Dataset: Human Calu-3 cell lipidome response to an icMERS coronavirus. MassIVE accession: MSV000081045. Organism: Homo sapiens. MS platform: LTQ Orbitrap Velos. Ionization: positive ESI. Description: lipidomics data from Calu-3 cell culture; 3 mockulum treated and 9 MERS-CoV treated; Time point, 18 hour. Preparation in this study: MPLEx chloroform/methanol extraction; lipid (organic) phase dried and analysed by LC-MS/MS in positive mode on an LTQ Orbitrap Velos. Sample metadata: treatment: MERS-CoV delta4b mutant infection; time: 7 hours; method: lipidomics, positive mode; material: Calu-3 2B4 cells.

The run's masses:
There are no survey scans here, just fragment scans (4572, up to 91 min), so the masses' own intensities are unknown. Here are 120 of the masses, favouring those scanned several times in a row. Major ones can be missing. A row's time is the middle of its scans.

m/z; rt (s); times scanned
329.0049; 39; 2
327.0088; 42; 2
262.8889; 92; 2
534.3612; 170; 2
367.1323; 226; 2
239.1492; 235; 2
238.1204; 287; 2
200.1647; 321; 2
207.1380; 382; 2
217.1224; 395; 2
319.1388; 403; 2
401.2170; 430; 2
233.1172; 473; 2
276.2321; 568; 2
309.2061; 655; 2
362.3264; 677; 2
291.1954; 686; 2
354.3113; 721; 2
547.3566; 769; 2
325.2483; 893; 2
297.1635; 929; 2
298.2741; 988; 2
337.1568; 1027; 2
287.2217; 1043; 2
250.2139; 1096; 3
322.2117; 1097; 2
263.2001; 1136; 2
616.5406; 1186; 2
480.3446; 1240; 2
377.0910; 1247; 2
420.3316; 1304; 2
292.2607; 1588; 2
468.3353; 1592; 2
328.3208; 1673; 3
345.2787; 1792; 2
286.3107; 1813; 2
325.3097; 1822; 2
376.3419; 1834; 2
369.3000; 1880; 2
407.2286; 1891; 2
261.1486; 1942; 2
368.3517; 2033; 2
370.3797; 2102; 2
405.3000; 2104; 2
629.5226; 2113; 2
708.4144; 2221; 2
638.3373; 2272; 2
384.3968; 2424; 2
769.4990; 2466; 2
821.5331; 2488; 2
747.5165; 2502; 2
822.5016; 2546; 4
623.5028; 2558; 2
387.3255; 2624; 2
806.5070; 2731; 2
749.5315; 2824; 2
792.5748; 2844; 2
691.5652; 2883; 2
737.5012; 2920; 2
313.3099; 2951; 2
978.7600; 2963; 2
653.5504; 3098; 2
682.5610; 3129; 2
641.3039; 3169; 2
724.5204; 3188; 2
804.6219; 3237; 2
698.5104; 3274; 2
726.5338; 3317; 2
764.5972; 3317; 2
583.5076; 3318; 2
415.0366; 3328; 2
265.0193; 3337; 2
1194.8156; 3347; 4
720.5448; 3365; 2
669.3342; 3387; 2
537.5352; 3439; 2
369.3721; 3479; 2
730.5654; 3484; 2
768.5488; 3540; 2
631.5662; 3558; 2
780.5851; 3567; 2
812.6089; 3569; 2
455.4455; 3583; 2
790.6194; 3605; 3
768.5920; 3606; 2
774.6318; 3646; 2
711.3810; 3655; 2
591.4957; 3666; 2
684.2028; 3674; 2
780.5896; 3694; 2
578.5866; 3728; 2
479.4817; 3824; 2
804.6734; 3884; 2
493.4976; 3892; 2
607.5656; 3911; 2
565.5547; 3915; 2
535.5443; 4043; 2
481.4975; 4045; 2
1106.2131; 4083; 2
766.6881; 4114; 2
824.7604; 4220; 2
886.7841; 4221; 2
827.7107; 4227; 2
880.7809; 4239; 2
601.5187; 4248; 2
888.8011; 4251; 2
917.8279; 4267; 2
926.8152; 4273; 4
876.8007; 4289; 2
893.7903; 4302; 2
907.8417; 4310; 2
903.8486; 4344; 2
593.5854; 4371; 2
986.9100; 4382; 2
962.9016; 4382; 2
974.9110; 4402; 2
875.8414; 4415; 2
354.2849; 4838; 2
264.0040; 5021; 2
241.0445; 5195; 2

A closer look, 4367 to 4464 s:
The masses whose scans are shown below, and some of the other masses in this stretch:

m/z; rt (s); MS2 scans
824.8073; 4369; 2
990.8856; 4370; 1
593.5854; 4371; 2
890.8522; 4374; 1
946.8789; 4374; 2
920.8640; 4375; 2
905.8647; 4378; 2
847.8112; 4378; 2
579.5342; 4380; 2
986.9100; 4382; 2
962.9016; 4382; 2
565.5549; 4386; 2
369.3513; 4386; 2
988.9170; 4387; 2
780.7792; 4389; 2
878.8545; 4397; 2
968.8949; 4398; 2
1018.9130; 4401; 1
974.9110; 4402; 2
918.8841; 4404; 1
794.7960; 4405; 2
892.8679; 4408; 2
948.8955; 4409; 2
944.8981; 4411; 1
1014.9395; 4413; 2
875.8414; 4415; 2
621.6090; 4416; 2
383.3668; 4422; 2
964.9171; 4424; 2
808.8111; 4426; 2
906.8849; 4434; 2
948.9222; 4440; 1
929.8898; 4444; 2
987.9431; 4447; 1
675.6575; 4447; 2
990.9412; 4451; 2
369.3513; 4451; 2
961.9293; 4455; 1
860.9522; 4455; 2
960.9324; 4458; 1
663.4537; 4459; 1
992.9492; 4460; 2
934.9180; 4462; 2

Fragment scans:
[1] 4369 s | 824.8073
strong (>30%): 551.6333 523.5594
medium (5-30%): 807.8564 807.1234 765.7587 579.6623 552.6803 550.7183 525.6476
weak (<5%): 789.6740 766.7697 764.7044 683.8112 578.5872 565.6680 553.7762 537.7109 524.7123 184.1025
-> Tentative composition C52H106NO5+. A better scan would help confirm this.

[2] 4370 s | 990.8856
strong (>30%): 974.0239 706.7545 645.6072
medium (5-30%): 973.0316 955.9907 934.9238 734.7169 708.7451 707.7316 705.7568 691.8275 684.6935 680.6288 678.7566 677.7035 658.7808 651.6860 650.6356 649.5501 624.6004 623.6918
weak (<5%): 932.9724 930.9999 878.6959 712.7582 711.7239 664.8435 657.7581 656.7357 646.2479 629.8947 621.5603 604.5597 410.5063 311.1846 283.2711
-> Tentative composition C65H116NO5+. A better scan would help confirm this. (p = 0.72).
Peak assignments: 311.1846 = C17H27O5+; 621.5603 = C43H73O2+; 645.6072 = C42H79NO3+•; 711.7239 = C46H95O4+; 734.7169 = C51H92NO+

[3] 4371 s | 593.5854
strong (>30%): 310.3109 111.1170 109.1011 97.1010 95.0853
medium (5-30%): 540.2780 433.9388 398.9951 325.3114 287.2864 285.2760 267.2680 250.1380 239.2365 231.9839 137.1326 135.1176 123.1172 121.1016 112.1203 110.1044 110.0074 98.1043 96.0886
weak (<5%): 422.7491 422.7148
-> Formula candidates: C39H77O3+, score 0.63. Top candidate: [M+H]+ of C39H76O3. If C39H77O3+: assigned ions: 325.3114 C21H41O2+, 267.2680 C18H35O+, 239.2365 C16H31O+, 137.1326 C10H17+, 135.1176 C10H15+, 123.1172 C9H15+, 121.1016 C9H13+, 111.1170 C8H15+, 109.1011 C8H13+, 97.1010 C7H13+, 95.0853 C7H11+.

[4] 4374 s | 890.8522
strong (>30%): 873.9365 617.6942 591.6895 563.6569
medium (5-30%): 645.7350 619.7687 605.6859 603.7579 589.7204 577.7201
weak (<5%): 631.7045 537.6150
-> Tentative composition C57H112NO5+. A better scan would help confirm this.

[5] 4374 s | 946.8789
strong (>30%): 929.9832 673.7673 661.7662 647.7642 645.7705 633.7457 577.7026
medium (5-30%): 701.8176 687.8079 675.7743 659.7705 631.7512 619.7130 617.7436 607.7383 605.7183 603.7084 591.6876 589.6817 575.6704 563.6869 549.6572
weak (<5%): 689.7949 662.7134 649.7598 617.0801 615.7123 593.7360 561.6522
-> Tentative composition C60H116NO6+.

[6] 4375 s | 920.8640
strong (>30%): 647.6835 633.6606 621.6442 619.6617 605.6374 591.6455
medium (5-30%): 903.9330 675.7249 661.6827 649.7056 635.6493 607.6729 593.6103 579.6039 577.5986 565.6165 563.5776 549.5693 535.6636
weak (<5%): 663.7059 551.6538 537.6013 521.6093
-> Tentative composition C58H114NO6+. (p = 0.80). Class: Glycerolipids.
Peak assignments: 563.5776 = C38H75O2+; 591.6455 = C41H83O+; 607.6729 = C42H87O+

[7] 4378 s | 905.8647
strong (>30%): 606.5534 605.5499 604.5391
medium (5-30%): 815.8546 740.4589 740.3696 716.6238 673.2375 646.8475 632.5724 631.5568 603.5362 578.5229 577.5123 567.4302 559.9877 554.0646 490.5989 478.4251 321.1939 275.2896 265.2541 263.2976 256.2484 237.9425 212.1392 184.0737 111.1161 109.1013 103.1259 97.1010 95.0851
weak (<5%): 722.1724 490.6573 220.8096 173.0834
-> Tentative composition C57H113N2O5+. A better scan would help confirm this.

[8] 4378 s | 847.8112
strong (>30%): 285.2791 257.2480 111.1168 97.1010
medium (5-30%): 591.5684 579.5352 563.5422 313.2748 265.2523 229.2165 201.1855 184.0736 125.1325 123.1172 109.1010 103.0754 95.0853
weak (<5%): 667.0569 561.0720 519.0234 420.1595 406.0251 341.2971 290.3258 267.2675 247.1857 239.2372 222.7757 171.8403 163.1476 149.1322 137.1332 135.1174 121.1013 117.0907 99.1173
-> Tentative composition C55H107O5+.
Peak assignments: 95.0853 = C7H11+; 97.1010 = C7H13+; 99.1173 = C7H15+; 103.0754 = C5H11O2+; 109.1010 = C8H13+; 111.1168 = C8H15+; 117.0907 = C6H13O2+; 121.1013 = C9H13+; 123.1172 = C9H15+; 125.1325 = C9H17+; 149.1322 = C11H17+; 201.1855 = C12H25O2+; 229.2165 = C14H29O2+; 239.2372 = C16H31O+; 257.2480 = C16H33O2+; 265.2523 = C18H33O+; 285.2791 = C18H37O2+; 313.2748 = C19H37O3+; 563.5422 = C37H71O3+; 579.5352 = C37H71O4+

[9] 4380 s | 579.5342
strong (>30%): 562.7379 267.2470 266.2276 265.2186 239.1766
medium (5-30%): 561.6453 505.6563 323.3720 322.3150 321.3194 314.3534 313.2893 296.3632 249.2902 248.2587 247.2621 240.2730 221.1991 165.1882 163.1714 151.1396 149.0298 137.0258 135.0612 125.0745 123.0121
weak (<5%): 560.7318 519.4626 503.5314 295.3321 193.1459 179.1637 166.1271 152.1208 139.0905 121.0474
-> The ion is C37H71O4+. A better scan would help confirm this.

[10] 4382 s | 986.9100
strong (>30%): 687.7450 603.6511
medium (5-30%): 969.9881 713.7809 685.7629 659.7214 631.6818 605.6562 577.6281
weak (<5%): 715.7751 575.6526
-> Tentative composition C63H120NO6+.

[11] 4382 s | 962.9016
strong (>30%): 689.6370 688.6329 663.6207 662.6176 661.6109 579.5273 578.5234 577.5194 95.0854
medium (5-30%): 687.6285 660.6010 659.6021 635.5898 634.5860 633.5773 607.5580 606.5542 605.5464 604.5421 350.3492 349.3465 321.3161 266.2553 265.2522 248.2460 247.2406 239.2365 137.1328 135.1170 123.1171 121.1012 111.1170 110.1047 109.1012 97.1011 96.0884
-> Tentative composition C61H118NO6+. What was isolated is the M+2 isotope of that ion.

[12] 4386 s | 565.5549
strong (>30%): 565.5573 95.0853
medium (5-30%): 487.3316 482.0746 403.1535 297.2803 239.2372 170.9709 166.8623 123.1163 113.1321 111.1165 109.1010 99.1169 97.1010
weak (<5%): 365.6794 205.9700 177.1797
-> Formula candidates: C37H73O3+, score 0.81. Top candidate: [M+H]+ of C37H72O3. If C37H73O3+: assigned ions: 239.2372 C16H31O+, 123.1163 C9H15+, 113.1321 C8H17+, 111.1165 C8H15+, 109.1010 C8H13+, 99.1169 C7H15+, 97.1010 C7H13+, 95.0853 C7H11+.

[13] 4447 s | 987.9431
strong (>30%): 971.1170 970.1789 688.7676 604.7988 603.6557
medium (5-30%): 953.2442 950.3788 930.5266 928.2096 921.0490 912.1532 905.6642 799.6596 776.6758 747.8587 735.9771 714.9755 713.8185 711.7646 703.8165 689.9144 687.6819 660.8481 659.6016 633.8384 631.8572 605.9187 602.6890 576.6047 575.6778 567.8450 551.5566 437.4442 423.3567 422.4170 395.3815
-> Tentative composition C63H123N2O5+. This ion alone may not settle the call.

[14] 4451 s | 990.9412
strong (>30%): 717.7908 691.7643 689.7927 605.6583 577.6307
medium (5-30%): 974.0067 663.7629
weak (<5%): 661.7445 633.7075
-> Likely formula C63H120O6 ([M+NH4]+, ion C63H124NO6+). (p = 0.80).
Peak assignments: 577.6307 = C40H81O+; 605.6583 = C42H85O+; 689.7927 = C49H101+

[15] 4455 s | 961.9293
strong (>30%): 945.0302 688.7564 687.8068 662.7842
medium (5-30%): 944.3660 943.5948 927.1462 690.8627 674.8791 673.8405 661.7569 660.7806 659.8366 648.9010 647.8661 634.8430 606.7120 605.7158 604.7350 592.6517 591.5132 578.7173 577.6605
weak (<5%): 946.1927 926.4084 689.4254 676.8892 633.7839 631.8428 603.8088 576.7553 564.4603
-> Tentative composition C62H122NO5+. What was isolated is the M+1 isotope of that ion.

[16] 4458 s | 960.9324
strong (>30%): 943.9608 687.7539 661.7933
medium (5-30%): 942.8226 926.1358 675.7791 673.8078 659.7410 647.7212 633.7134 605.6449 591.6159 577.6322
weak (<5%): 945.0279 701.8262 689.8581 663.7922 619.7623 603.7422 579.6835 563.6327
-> Tentative composition C62H122NO5+. A better scan would help confirm this.

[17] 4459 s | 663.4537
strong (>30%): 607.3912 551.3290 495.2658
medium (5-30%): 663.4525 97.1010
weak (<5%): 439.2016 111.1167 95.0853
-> Tentatively Tris(2,4-di-tert-butylphenyl)phosphate, CC(C)(C)c1ccc(OP(=O)(Oc2ccc(C(C)(C)C)cc2C(C)(C)C)Oc2ccc(C(C)(C)C)cc2C(C)(C)C)c(C(C)(C)C)c1 (C42H63O4P, [M+H]+). (p = 0.54). Class: Organic phosphoric acids and derivatives.
Ranked candidates for C42H63O4P [M+H]+: Tris(2,4-di-tert-butylphenyl)phosphate, CC(C)(C)c1ccc(OP(=O)(Oc2ccc(C(C)(C)C)cc2C(C)(C)C)Oc2ccc(C(C)(C)C)cc2C(C)(C)C)c(C(C)(C)C)c1, p=54%; tris(3,5-ditert-butylphenyl) phosphate, CC(C)(C)c1cc(OP(=O)(Oc2cc(C(C)(C)C)cc(C(C)(C)C)c2)Oc2cc(C(C)(C)C)cc(C(C)(C)C)c2)cc(C(C)(C)C)c1, p=4%; none of these, p=42%
Peak assignments: 97.1010 = C7H13+; 111.1167 = C8H15+; 495.2658 = C30H40O4P+ (loss of C12H24); 551.3290 = C34H48O4P+ (loss of C8H16); 607.3912 = C38H56O4P+ (loss of C4H8); 663.4525 = precursor

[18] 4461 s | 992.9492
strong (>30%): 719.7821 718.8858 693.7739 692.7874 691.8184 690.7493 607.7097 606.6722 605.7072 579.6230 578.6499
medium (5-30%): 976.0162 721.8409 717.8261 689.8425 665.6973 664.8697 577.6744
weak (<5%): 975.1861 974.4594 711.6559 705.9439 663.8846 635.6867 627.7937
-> Tentative composition C63H124NO6+. What was isolated is the M+2 isotope of that ion.

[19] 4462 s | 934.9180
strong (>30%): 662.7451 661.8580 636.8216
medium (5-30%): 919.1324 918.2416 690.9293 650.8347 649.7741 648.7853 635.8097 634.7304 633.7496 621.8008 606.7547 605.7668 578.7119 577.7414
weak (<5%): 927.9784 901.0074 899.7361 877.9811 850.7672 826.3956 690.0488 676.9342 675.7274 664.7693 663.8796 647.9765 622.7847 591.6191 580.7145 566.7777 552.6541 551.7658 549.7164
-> Tentative composition C60H120NO5+. A better scan would help confirm this.

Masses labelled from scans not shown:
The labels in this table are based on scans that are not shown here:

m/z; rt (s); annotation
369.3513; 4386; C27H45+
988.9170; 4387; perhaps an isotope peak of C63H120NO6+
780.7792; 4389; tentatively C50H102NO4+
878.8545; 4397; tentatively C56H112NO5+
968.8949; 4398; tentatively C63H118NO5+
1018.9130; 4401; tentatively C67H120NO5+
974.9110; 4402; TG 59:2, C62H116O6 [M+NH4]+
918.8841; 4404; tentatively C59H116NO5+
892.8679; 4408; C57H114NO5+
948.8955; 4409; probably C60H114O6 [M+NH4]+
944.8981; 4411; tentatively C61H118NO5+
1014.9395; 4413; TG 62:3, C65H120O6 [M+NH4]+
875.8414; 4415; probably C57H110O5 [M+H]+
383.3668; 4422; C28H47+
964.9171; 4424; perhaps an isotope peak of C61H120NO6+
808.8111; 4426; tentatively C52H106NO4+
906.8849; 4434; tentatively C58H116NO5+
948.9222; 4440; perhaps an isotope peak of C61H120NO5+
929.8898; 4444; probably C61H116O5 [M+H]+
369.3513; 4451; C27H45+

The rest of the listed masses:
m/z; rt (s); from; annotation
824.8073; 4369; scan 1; tentatively C52H106NO5+
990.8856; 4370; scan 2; tentatively C65H116NO5+
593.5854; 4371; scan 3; not assigned
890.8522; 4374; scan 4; tentatively C57H112NO5+
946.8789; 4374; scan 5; tentatively C60H116NO6+
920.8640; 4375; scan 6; tentatively C58H114NO6+
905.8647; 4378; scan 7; tentatively C57H113N2O5+
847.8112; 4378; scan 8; tentatively C55H107O5+
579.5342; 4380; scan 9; probably C37H71O4+
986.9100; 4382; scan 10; tentatively C63H120NO6+
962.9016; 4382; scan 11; perhaps an isotope peak of C61H118NO6+
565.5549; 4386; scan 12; not assigned
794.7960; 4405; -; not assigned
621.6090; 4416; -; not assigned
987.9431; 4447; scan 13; tentatively C63H123N2O5+
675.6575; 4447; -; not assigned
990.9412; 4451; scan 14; probably C63H120O6 [M+NH4]+
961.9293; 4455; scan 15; perhaps an isotope peak of C62H122NO5+
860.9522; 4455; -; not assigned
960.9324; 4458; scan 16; tentatively C62H122NO5+
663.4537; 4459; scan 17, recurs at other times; tentatively Tris(2,4-di-tert-butylphenyl)phosphate, C42H63O4P [M+H]+, usually a lab contaminant (perhaps background, or a peak's tail)
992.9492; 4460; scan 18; perhaps an isotope peak of C63H124NO6+
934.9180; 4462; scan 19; tentatively C60H120NO5+